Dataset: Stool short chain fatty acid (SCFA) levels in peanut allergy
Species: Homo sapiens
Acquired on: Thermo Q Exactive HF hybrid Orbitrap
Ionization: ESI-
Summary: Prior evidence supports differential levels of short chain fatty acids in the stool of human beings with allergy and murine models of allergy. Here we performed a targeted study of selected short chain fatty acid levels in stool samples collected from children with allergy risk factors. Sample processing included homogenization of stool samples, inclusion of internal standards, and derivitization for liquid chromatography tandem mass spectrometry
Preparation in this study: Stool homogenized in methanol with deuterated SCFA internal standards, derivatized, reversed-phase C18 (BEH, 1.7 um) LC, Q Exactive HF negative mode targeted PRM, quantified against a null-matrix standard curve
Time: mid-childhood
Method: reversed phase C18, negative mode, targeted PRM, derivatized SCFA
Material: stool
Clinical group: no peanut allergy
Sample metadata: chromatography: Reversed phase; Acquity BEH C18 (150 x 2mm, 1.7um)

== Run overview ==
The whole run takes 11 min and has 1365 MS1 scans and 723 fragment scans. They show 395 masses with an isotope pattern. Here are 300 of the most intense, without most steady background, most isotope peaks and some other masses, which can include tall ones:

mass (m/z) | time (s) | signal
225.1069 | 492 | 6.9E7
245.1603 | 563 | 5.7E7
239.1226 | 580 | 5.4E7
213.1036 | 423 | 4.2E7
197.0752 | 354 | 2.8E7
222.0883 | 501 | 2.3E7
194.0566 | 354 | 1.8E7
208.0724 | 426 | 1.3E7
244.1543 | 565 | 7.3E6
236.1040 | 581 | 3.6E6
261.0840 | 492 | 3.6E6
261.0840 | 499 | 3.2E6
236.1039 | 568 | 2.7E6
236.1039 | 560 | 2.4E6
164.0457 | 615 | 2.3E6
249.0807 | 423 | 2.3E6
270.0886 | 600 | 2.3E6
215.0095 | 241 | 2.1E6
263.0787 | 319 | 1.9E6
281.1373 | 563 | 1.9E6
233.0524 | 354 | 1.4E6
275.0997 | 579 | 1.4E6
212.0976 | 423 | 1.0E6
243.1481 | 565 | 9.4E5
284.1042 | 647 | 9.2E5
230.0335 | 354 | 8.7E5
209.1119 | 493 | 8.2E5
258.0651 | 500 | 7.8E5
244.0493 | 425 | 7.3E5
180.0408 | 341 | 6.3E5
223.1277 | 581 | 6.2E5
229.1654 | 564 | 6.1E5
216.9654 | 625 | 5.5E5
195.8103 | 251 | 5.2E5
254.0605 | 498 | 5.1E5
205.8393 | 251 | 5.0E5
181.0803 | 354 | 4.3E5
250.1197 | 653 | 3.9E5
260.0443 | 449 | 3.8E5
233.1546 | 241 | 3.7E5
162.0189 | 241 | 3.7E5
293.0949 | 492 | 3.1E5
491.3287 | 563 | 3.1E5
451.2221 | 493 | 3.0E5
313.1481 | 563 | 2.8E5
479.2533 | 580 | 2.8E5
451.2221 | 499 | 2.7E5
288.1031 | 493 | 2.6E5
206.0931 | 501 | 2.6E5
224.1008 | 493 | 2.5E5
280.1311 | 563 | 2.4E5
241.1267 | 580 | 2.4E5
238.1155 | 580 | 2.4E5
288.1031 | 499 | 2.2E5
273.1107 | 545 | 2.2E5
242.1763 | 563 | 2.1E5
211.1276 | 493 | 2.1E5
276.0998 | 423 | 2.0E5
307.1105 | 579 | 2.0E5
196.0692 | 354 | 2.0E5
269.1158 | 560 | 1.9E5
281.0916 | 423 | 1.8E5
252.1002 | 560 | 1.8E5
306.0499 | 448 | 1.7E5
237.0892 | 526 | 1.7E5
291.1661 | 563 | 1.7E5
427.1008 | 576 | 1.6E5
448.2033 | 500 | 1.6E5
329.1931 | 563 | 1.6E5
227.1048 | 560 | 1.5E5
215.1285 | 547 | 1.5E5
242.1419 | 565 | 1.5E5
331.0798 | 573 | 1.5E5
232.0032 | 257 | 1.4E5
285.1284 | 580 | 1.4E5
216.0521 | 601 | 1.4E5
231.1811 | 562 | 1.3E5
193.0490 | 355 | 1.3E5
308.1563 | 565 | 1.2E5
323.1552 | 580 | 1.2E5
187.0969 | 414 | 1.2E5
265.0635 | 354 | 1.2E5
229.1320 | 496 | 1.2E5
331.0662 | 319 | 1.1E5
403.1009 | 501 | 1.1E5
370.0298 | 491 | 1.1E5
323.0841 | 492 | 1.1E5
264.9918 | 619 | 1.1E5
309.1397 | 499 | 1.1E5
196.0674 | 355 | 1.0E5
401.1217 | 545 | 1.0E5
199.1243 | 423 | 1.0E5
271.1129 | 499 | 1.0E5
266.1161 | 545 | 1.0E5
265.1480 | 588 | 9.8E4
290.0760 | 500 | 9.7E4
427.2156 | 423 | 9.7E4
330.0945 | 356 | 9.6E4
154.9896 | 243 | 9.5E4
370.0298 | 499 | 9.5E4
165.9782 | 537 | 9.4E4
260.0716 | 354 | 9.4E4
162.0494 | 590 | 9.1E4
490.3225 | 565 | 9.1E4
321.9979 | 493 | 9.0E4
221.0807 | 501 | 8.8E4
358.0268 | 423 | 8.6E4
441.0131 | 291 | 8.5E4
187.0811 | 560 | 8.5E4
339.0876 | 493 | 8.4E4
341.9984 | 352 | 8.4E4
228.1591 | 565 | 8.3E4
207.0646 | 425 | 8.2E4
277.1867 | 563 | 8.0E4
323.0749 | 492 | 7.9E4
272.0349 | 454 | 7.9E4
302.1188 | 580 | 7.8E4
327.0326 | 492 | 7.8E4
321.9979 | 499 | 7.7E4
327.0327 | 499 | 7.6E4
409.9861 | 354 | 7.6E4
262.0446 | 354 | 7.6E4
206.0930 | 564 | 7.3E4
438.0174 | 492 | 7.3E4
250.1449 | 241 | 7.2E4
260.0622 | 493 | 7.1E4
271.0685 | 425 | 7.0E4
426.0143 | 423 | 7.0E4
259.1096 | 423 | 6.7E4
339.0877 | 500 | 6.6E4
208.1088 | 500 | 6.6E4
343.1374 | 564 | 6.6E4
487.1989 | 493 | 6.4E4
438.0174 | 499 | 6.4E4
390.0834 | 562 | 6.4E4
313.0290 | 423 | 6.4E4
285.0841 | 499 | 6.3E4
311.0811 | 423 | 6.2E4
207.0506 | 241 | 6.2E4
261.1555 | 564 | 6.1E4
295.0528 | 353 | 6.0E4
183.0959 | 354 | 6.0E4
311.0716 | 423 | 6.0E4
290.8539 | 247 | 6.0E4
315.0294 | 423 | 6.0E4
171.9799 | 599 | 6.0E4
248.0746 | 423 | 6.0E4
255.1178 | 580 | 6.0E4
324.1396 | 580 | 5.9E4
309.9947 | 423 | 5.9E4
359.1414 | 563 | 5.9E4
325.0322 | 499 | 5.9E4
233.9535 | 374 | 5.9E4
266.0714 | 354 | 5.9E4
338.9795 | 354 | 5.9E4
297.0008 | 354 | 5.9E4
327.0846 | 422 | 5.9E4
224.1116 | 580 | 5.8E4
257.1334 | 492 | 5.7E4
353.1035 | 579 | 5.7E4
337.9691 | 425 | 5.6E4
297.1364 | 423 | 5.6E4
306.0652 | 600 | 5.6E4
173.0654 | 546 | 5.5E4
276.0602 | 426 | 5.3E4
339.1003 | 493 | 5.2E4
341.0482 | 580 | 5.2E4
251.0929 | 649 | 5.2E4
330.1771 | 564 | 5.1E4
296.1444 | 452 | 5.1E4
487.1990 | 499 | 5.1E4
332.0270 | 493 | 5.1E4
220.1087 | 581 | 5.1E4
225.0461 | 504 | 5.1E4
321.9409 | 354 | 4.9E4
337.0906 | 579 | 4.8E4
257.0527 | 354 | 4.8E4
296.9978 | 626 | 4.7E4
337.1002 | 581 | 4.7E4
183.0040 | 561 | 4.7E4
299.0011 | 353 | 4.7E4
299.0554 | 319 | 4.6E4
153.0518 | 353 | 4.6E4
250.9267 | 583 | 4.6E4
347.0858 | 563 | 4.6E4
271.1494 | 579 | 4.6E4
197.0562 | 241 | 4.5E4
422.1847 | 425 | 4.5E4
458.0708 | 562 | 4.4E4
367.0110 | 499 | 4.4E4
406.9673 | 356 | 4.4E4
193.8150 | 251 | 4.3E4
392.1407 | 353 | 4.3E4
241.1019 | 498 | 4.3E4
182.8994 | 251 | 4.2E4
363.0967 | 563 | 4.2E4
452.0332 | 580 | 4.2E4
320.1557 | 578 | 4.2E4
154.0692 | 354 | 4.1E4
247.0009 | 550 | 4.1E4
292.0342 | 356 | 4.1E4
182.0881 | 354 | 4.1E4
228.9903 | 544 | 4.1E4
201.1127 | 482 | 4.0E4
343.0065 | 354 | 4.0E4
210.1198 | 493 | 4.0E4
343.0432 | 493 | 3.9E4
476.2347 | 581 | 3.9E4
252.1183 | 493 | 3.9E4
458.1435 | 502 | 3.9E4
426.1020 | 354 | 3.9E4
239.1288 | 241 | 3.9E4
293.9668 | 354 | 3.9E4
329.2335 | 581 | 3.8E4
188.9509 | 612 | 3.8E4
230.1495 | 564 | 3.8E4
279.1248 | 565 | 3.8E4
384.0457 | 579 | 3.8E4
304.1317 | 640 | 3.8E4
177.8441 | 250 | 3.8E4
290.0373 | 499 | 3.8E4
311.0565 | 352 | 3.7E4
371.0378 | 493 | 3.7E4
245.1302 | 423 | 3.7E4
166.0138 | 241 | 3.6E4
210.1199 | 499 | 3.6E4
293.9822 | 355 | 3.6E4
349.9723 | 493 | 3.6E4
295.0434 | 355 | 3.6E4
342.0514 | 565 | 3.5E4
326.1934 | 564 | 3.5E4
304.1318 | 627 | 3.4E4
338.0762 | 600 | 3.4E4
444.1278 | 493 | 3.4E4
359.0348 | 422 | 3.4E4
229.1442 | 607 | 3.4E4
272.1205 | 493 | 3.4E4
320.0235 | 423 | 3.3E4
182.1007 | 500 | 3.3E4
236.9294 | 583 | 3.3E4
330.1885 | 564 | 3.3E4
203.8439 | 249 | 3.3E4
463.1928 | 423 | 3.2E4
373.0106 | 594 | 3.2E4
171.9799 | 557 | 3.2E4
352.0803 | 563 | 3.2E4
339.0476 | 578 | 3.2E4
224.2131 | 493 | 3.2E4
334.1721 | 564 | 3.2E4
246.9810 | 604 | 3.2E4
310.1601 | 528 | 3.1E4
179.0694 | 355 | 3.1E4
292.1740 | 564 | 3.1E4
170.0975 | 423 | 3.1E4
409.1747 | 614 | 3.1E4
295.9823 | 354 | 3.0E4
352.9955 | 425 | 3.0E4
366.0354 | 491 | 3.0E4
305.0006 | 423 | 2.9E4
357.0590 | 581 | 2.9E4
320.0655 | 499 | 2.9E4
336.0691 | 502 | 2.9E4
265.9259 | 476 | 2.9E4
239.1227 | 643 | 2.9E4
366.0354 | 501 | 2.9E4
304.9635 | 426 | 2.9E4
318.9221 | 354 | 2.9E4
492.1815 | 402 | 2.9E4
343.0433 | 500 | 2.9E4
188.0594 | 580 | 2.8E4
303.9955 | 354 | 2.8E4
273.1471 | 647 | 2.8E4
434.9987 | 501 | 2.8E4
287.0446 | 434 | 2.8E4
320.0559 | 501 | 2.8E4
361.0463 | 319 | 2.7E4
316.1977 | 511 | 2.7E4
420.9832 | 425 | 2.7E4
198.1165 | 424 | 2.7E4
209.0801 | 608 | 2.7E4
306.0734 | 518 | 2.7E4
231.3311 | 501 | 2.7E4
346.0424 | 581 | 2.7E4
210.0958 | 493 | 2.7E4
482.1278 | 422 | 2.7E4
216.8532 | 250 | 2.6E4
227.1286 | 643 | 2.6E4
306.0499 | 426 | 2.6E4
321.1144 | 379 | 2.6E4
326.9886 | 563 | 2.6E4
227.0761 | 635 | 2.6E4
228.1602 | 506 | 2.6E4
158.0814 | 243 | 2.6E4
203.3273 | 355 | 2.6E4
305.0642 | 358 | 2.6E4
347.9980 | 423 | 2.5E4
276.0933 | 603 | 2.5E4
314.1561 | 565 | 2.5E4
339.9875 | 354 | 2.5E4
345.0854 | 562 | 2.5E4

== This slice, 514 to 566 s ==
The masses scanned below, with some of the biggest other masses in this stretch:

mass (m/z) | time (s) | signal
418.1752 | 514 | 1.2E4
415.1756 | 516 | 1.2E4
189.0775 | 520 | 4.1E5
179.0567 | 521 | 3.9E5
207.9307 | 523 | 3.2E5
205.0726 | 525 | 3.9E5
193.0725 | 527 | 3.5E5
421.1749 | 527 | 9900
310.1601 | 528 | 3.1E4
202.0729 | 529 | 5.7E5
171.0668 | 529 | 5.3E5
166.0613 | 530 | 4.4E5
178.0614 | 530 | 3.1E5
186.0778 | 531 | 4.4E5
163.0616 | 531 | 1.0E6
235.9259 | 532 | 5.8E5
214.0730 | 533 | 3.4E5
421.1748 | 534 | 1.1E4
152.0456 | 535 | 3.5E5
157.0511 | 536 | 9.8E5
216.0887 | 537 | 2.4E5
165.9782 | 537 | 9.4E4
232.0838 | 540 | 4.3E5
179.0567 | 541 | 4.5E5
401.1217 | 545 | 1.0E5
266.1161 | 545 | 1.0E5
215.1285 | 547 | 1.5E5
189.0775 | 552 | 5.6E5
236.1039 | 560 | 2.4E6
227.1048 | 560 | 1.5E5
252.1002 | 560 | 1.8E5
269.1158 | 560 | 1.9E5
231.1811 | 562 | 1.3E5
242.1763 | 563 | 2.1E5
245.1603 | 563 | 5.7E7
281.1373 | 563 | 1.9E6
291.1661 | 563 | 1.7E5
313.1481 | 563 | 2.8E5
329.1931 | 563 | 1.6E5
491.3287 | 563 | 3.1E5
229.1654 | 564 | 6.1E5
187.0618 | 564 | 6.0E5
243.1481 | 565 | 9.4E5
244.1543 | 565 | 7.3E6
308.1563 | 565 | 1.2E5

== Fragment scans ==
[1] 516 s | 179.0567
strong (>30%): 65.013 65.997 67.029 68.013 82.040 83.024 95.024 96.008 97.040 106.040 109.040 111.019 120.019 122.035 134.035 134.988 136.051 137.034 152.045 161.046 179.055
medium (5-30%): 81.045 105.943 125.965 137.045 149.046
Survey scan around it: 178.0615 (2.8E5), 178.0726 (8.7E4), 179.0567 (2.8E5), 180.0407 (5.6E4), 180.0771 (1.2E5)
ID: Neutral losses: H2O to 161.046, HCN to 152.045, HNCO to 136.051, CH3NO to 134.035. Low-mass fragments fit 136.051 C6H6N3O-.

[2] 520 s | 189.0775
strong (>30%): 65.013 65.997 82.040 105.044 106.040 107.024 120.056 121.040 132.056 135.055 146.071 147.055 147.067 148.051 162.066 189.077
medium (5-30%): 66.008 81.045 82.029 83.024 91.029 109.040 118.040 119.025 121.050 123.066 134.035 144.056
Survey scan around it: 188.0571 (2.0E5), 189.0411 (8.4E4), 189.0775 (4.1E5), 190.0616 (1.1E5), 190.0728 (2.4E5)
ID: Neutral losses: HCN to 162.066, C2H2O to 147.067, HNCO to 146.071, CH3NO to 144.056. Low-mass fragments fit 146.071 C8H8N3-, 144.056 C8H6N3-, 123.066 C4H11O4-.

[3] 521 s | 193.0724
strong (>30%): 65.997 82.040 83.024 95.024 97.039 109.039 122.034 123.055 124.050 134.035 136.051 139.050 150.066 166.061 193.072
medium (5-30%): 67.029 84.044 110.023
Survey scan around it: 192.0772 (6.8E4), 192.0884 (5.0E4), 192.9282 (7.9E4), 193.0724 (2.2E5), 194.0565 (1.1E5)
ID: Neutral losses: HCN to 166.061, HNCO to 150.066. Low-mass fragments fit 136.051 C6H6N3O-.

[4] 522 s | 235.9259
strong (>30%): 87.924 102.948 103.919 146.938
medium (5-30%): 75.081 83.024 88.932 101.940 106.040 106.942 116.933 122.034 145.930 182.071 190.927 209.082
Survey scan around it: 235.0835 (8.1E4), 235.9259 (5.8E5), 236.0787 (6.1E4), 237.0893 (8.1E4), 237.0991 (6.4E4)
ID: Reads as inorganic or metal-containing ion.

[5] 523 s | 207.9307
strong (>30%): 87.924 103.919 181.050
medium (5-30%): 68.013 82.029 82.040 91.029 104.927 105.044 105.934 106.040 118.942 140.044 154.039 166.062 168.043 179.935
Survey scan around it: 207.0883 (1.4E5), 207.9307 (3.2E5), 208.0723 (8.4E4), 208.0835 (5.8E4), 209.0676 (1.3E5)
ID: Reads as inorganic or metal-containing ion.

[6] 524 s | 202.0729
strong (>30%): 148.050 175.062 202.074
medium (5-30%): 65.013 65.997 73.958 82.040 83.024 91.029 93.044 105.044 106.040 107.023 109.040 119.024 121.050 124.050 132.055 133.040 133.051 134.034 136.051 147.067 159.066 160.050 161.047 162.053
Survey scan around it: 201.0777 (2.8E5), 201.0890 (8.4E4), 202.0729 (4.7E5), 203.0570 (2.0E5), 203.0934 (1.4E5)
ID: Tentative composition C9H8N5O-. Another ion of the same compound would help confirm this.
Peak assignments:
65.997 C3NO-
82.040 C3H4N3-
91.029 C5H3N2-
106.040 C5H4N3- loss of C4H4N2O
109.040 C5H5N2O- loss of C4H3N3
132.055 C7H6N3- loss of C2H2N2O
133.040 C7H5N2O- loss of C2H3N3
133.051 C6H5N4- loss of C3H3NO
136.051 C6H6N3O- loss of C3H2N2
147.067 C7H7N4- loss of C2HNO
148.050 C7H6N3O- loss of C2H2N2
159.066 C8H7N4- loss of HNCO
160.050 C8H6N3O- loss of CH2N2
161.047 C7H5N4O- loss of C2H3N
162.053 C7H6N4O-•
175.062 C8H7N4O- loss of HCN
202.074 C9H8N5O- precursor

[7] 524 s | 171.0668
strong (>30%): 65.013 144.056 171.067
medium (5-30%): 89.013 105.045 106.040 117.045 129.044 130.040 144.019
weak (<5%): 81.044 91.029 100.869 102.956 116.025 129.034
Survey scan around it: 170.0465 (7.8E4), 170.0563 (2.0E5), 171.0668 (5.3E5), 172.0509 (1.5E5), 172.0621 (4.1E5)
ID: Tentative composition C9H7N4-. May be an in-source fragment.
Peak assignments:
105.045 C6H5N2- loss of C3H2N2
117.045 C7H5N2- loss of C2H2N2
129.044 C8H5N2- loss of CH2N2
130.040 C7H4N3- loss of C2H3N
144.056 C8H6N3- loss of HCN
171.067 C9H7N4- precursor

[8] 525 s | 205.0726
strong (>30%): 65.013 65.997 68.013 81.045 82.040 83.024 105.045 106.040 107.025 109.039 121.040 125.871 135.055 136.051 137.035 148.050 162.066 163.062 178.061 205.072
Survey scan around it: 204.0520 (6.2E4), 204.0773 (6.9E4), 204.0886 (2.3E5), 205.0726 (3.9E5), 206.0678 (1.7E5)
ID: Ion formula C9H9N4O2-; adduct and structure open. A better scan would help confirm this.
Peak assignments:
81.045 C4H5N2-
83.024 C3H3N2O-
105.045 C6H5N2-
106.040 C5H4N3- loss of C4H5NO2
107.025 C5H3N2O- loss of C4H6N2O
109.039 C5H5N2O- loss of C4H4N2O
121.040 C6H5N2O- loss of C3H4N2O
135.055 C7H7N2O- loss of C2H2N2O
136.051 C6H6N3O- loss of C3H3NO
137.035 C6H5N2O2- loss of C3H4N2
148.050 C7H6N3O- loss of C2H3NO
162.066 C8H8N3O- loss of HNCO
163.062 C7H7N4O- loss of C2H2O
178.061 C8H8N3O2- loss of HCN
205.072 C9H9N4O2- precursor

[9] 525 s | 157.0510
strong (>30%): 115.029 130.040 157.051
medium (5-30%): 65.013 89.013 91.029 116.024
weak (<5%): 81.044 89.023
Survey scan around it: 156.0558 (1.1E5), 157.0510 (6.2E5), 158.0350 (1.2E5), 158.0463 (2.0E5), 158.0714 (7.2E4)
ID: Likely formula C8H6N4 ([M-H]-, ion C8H5N4-).
Peak assignments:
91.029 C5H3N2- loss of C3H2N2
130.040 C7H4N3- loss of HCN
157.051 C8H5N4- precursor

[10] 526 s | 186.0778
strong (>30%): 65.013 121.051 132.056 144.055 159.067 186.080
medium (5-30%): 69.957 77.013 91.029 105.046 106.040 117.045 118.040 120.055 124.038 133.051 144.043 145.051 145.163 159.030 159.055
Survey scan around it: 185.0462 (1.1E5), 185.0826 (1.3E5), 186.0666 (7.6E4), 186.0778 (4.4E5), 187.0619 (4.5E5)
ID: Tentative composition C9H8N5-. Another ion of the same compound would help confirm this.
Peak assignments:
65.013 C3HN2-
77.013 C4HN2-
91.029 C5H3N2- loss of C4H5N3
105.046 C6H5N2- loss of C3H3N3
106.040 C5H4N3- loss of C4H4N2
117.045 C7H5N2- loss of C2H3N3
120.055 C6H6N3- loss of C3H2N2
121.051 C5H5N4- loss of C4H3N
132.056 C7H6N3- loss of C2H2N2
133.051 C6H5N4- loss of C3H3N
145.051 C7H5N4- loss of C2H3N
159.055 C7H5N5-•
159.067 C8H7N4- loss of HCN
186.080 C9H8N5- precursor

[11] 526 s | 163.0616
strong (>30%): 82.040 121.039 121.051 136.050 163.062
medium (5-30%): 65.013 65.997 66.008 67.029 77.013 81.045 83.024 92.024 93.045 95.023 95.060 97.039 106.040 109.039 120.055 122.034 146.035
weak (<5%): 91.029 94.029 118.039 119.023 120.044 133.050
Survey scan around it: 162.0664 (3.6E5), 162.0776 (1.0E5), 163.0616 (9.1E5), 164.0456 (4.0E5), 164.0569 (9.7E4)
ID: Neutral losses: NH3 to 146.035, HCN to 136.050, C2H2O to 121.051, HNCO to 120.055. Low-mass fragments fit 121.051 C4H9O4-.

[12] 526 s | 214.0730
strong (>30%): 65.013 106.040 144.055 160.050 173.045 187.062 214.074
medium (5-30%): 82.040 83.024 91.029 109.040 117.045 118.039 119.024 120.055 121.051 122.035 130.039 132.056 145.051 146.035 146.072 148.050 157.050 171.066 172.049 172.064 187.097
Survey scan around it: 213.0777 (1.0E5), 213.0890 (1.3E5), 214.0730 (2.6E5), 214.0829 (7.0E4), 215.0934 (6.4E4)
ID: Tentative composition C10H8N5O-. May be an in-source fragment.
Peak assignments:
82.040 C3H4N3-
91.029 C5H3N2-
106.040 C5H4N3-
109.040 C5H5N2O-
117.045 C7H5N2- loss of C3H3N3O
120.055 C6H6N3- loss of C4H2N2O
121.051 C5H5N4- loss of C5H3NO
122.035 C5H4N3O- loss of C5H4N2
132.056 C7H6N3- loss of C3H2N2O
145.051 C7H5N4- loss of C3H3NO
146.035 C7H4N3O- loss of C3H4N2
146.072 C8H8N3- loss of C2N2O
148.050 C7H6N3O- loss of C3H2N2
157.050 C8H5N4- loss of C2H3NO
160.050 C8H6N3O- loss of C2H2N2
171.066 C9H7N4- loss of HNCO
173.045 C8H5N4O- loss of C2H3N
187.062 C9H7N4O- loss of HCN
214.074 C10H8N5O- precursor

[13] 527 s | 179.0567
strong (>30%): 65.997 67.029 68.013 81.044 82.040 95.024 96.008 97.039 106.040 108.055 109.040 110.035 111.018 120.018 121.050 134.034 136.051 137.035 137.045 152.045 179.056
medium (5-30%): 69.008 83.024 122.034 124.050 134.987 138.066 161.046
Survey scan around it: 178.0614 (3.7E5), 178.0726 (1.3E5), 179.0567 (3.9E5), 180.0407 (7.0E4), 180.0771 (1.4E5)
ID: Neutral losses: HCN to 152.045, C2H2O to 137.045, HNCO to 136.051, CH3NO to 134.034. Low-mass fragments fit 121.050 C4H9O4-.

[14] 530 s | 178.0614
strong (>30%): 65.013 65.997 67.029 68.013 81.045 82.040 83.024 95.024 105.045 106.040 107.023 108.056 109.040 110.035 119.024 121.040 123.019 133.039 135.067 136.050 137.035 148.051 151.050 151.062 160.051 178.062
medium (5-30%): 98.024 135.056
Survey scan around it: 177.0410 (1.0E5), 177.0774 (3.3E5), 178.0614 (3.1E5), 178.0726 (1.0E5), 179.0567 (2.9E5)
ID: Tentative composition C8H8N3O2-.
Peak assignments:
65.013 C3HN2-
65.997 C3NO-
68.013 C3H2NO-
81.045 C4H5N2- loss of C4H3NO2
82.040 C3H4N3- loss of C5H4O2
98.024 C4H4NO2- loss of C4H4N2
105.045 C6H5N2- loss of C2H3NO2
106.040 C5H4N3- loss of C3H4O2
108.056 C5H6N3- loss of C3H2O2
109.040 C5H5N2O- loss of C3H3NO
110.035 C4H4N3O- loss of C4H4O
121.040 C6H5N2O- loss of C2H3NO
123.019 C5H3N2O2- loss of C3H5N
135.056 C7H7N2O- loss of HNCO
136.050 C6H6N3O- loss of C2H2O
137.035 C6H5N2O2- loss of C2H3N
148.051 C7H6N3O- loss of CH2O
151.050 C7H7N2O2- loss of HCN
160.051 C8H6N3O- loss of H2O
178.062 C8H8N3O2- precursor

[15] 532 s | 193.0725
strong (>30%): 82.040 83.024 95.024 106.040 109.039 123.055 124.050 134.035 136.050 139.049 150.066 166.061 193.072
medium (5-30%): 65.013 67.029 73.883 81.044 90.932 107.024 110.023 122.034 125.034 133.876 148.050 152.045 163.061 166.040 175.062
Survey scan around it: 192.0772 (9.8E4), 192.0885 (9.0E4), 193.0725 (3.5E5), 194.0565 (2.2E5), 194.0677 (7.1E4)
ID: Neutral losses: H2O to 175.062, HCN to 166.061, CH2O to 163.061, HNCO to 150.066. Low-mass fragments fit 163.061 C7H7N4O-.

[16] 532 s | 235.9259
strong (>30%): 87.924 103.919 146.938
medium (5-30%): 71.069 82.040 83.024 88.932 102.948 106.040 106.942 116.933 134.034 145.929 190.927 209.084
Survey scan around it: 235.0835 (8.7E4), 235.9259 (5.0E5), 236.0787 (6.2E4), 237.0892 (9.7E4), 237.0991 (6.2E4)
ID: Reads as inorganic or metal-containing ion. A better scan would help confirm this.

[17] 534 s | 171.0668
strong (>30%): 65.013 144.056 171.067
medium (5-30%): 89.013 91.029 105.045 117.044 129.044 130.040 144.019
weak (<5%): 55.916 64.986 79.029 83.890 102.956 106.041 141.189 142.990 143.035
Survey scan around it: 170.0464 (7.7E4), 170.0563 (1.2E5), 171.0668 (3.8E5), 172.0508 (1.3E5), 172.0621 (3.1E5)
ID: Tentative composition C9H7N4-. This spectrum alone may not be enough to confirm it.
Peak assignments:
65.013 C3HN2-
91.029 C5H3N2- loss of C4H4N2
105.045 C6H5N2- loss of C3H2N2
106.041 C5H4N3- loss of C4H3N
130.040 C7H4N3- loss of C2H3N
144.056 C8H6N3- loss of HCN
171.067 C9H7N4- precursor
Ranked candidates for C9H8N4 [M-H]-:
2-(2-phenylhydrazinyl)propanedinitrile, N#CC(C#N)NNc1ccccc1: 11%
CC(CC(C#N)C#N)C(C#N)C#N (in silico): 4%
2-ethylpropane-1,1,3,3-tetracarbonitrile, CCC(C(C#N)C#N)C(C#N)C#N: 3%
other: 82%

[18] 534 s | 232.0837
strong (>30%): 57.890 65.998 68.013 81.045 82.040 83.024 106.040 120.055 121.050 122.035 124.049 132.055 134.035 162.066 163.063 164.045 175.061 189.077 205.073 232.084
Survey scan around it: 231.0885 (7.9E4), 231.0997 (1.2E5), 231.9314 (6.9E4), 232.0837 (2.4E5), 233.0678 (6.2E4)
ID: Tentative composition C10H10N5O2-.
Peak assignments:
65.998 C3NO-
81.045 C4H5N2-
106.040 C5H4N3-
122.035 C5H4N3O-
132.055 C7H6N3-
134.035 C6H4N3O- loss of C4H6N2O
162.066 C8H8N3O- loss of C2H2N2O
163.063 C7H7N4O- loss of C3H3NO
164.045 C7H6N3O2- loss of C3H4N2
189.077 C9H9N4O- loss of HNCO
205.073 C9H9N4O2- loss of HCN
232.084 C10H10N5O2- precursor

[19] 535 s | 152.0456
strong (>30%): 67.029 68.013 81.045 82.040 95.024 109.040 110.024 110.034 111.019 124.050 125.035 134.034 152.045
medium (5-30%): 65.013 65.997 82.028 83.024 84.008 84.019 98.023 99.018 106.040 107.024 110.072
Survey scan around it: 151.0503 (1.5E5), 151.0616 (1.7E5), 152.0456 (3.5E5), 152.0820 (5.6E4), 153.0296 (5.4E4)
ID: Tentative composition C6H6N3O2-.
Peak assignments:
65.013 C3HN2- loss of C3H5NO2
65.997 C3NO- loss of C3H6N2O
67.029 C3H3N2- loss of C3H3NO2
81.045 C4H5N2- loss of C2HNO2
82.040 C3H4N3- loss of C3H2O2
84.008 C3H2NO2- loss of C3H4N2
95.024 C4H3N2O- loss of C2H3NO
106.040 C5H4N3- loss of CH2O2
107.024 C5H3N2O- loss of CH3NO
109.040 C5H5N2O- loss of HNCO
110.024 C5H4NO2- loss of CH2N2
111.019 C4H3N2O2- loss of C2H3N
125.035 C5H5N2O2- loss of HCN
152.045 C6H6N3O2- precursor

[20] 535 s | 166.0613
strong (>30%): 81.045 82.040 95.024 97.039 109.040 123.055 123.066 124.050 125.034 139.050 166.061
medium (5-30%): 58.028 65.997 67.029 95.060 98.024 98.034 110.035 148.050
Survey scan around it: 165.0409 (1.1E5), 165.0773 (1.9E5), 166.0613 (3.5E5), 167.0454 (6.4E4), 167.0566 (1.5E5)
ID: Neutral losses: H2O to 148.050, HCN to 139.050, C2H2O to 124.050, HNCO to 123.055. Low-mass fragments fit 139.050 C6H7N2O2-, 109.040 C5H5N2O-.

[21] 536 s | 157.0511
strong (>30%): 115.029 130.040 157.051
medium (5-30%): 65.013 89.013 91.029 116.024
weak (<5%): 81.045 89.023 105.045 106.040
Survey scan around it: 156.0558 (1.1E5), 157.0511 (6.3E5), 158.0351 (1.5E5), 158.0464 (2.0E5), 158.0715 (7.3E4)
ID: Likely formula C8H6N4 ([M-H]-, ion C8H5N4-).
Peak assignments:
65.013 C3HN2- loss of C5H4N2
91.029 C5H3N2- loss of C3H2N2
130.040 C7H4N3- loss of HCN
157.051 C8H5N4- precursor

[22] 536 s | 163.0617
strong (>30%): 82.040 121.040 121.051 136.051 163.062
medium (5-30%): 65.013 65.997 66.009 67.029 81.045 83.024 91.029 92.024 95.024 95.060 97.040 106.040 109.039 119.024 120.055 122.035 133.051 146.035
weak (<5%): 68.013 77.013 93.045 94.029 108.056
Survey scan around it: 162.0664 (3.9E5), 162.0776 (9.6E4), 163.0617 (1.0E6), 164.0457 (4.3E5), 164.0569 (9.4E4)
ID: Tentative composition C7H7N4O-. This spectrum alone may not be enough to confirm it.
Peak assignments:
65.013 C3HN2- loss of C4H6N2O
67.029 C3H3N2- loss of C4H4N2O
81.045 C4H5N2- loss of C3H2N2O
82.040 C3H4N3- loss of C4H3NO
83.024 C3H3N2O- loss of C4H4N2
91.029 C5H3N2- loss of C2H4N2O
92.024 C4H2N3- loss of C3H5NO
95.024 C4H3N2O- loss of C3H4N2
95.060 C5H7N2- loss of C2N2O
97.040 C4H5N2O- loss of C3H2N2
106.040 C5H4N3- loss of C2H3NO
108.056 C5H6N3- loss of C2HNO
120.055 C6H6N3- loss of HNCO
121.040 C6H5N2O- loss of CH2N2
121.051 C5H5N4- loss of C2H2O
122.035 C5H4N3O- loss of C2H3N
133.051 C6H5N4- loss of CH2O
136.051 C6H6N3O- loss of HCN
146.035 C7H4N3O- loss of NH3
163.062 C7H7N4O- precursor

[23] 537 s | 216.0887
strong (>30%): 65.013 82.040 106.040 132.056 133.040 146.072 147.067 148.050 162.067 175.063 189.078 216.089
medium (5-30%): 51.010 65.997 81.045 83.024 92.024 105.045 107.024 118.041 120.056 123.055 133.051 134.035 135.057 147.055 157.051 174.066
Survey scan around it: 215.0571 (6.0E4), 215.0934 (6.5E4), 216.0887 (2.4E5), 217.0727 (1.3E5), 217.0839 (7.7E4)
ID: Tentative composition C10H10N5O-.
Peak assignments:
65.013 C3HN2-
65.997 C3NO-
81.045 C4H5N2-
82.040 C3H4N3-
92.024 C4H2N3-
105.045 C6H5N2-
106.040 C5H4N3-
118.041 C6H4N3- loss of C4H6N2O
120.056 C6H6N3- loss of C4H4N2O
123.055 C6H7N2O- loss of C4H3N3
132.056 C7H6N3- loss of C3H4N2O
133.040 C7H5N2O- loss of C3H5N3
133.051 C6H5N4- loss of C4H5NO
134.035 C6H4N3O- loss of C4H6N2
135.057 C7H7N2O- loss of C3H3N3
146.072 C8H8N3- loss of C2H2N2O
147.055 C8H7N2O- loss of C2H3N3
147.067 C7H7N4- loss of C3H3NO
148.050 C7H6N3O- loss of C3H4N2
157.051 C8H5N4- loss of C2H5NO
162.067 C8H8N3O- loss of C2H2N2
174.066 C9H8N3O- loss of CH2N2
189.078 C9H9N4O- loss of HCN
216.089 C10H10N5O- precursor

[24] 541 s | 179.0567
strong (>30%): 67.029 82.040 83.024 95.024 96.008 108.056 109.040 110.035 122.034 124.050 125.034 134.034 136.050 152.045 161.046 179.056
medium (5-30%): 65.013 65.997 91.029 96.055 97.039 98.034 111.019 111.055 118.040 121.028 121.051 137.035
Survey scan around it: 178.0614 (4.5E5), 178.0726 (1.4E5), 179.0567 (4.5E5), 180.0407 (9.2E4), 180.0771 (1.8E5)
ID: Neutral losses: H2O to 161.046, HCN to 152.045, HNCO to 136.050, CH3NO to 134.034.

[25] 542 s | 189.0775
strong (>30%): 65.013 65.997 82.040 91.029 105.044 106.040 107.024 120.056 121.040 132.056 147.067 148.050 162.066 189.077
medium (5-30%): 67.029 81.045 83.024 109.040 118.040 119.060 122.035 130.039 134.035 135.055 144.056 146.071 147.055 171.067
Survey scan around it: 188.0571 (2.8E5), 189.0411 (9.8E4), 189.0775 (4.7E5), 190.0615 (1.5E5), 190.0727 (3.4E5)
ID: Neutral losses: H2O to 171.067, HCN to 162.066, C2H2O to 147.067, HNCO to 146.071. Low-mass fragments fit 171.067 C9H7N4-, 147.067 C7H7N4-, 144.056 C8H6N3-.

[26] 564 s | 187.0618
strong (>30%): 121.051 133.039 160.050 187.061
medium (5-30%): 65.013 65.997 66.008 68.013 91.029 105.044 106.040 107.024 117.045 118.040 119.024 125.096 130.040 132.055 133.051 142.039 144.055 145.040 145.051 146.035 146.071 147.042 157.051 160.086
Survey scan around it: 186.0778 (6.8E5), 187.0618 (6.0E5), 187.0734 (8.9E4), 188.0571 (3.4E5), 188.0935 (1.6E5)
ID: Tentative composition C9H7N4O-. May be an in-source fragment.
Peak assignments:
65.997 C3NO-
68.013 C3H2NO-
91.029 C5H3N2- loss of C4H4N2O
106.040 C5H4N3- loss of C4H3NO
117.045 C7H5N2- loss of C2H2N2O
121.051 C5H5N4- loss of C4H2O
130.040 C7H4N3- loss of C2H3NO
132.055 C7H6N3- loss of C2HNO
133.039 C7H5N2O- loss of C2H2N2
133.051 C6H5N4- loss of C3H2O
144.055 C8H6N3- loss of HNCO
145.040 C8H5N2O- loss of CH2N2
145.051 C7H5N4- loss of C2H2O
146.035 C7H4N3O- loss of C2H3N
147.042 C7H5N3O-•
157.051 C8H5N4- loss of CH2O
160.050 C8H6N3O- loss of HCN
187.061 C9H7N4O- precursor

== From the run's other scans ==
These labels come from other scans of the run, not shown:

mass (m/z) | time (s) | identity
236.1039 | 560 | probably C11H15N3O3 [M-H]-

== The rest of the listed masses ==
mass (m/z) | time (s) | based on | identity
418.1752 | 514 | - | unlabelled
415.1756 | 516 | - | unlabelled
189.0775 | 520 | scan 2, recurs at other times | unlabelled (perhaps background, or a peak's tail)
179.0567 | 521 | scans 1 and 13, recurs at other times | unlabelled (perhaps background, or a peak's tail)
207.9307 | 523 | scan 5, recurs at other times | probably an inorganic or metal-containing ion (perhaps background, or a peak's tail)
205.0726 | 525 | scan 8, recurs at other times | probably C9H9N4O2- (perhaps background, or a peak's tail)
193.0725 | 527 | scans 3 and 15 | unlabelled
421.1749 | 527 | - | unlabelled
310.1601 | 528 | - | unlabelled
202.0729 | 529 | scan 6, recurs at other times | tentatively C9H8N5O- (perhaps background, or a peak's tail)
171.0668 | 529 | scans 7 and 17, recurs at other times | tentatively C9H7N4- (perhaps background, or a peak's tail)
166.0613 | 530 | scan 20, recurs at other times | unlabelled (perhaps background, or a peak's tail)
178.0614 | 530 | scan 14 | tentatively C8H8N3O2-
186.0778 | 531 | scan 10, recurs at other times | tentatively C9H8N5- (perhaps background, or a peak's tail)
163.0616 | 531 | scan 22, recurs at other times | tentatively C7H7N4O- (perhaps background, or a peak's tail)
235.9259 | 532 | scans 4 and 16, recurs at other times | probably an inorganic or metal-containing ion (perhaps background, or a peak's tail)
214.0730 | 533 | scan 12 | tentatively C10H8N5O-
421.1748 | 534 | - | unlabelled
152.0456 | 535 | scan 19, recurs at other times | tentatively C6H6N3O2- (perhaps background, or a peak's tail)
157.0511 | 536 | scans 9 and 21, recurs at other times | probably C8H6N4 [M-H]- (perhaps background, or a peak's tail)
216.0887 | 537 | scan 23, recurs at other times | tentatively C10H10N5O- (perhaps background, or a peak's tail)
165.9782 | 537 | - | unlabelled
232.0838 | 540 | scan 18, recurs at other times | tentatively C10H10N5O2- (perhaps background, or a peak's tail)
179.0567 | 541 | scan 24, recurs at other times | unlabelled (perhaps background, or a peak's tail)
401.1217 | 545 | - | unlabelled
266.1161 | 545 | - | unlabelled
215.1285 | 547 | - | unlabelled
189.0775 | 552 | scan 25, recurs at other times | unlabelled (perhaps background, or a peak's tail)
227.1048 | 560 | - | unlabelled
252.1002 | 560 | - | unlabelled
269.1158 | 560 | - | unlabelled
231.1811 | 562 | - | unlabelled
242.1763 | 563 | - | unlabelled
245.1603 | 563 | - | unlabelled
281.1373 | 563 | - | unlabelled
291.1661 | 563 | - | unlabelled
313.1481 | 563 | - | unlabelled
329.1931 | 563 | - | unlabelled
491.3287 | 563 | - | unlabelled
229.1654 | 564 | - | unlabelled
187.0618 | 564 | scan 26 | tentatively C9H7N4O-
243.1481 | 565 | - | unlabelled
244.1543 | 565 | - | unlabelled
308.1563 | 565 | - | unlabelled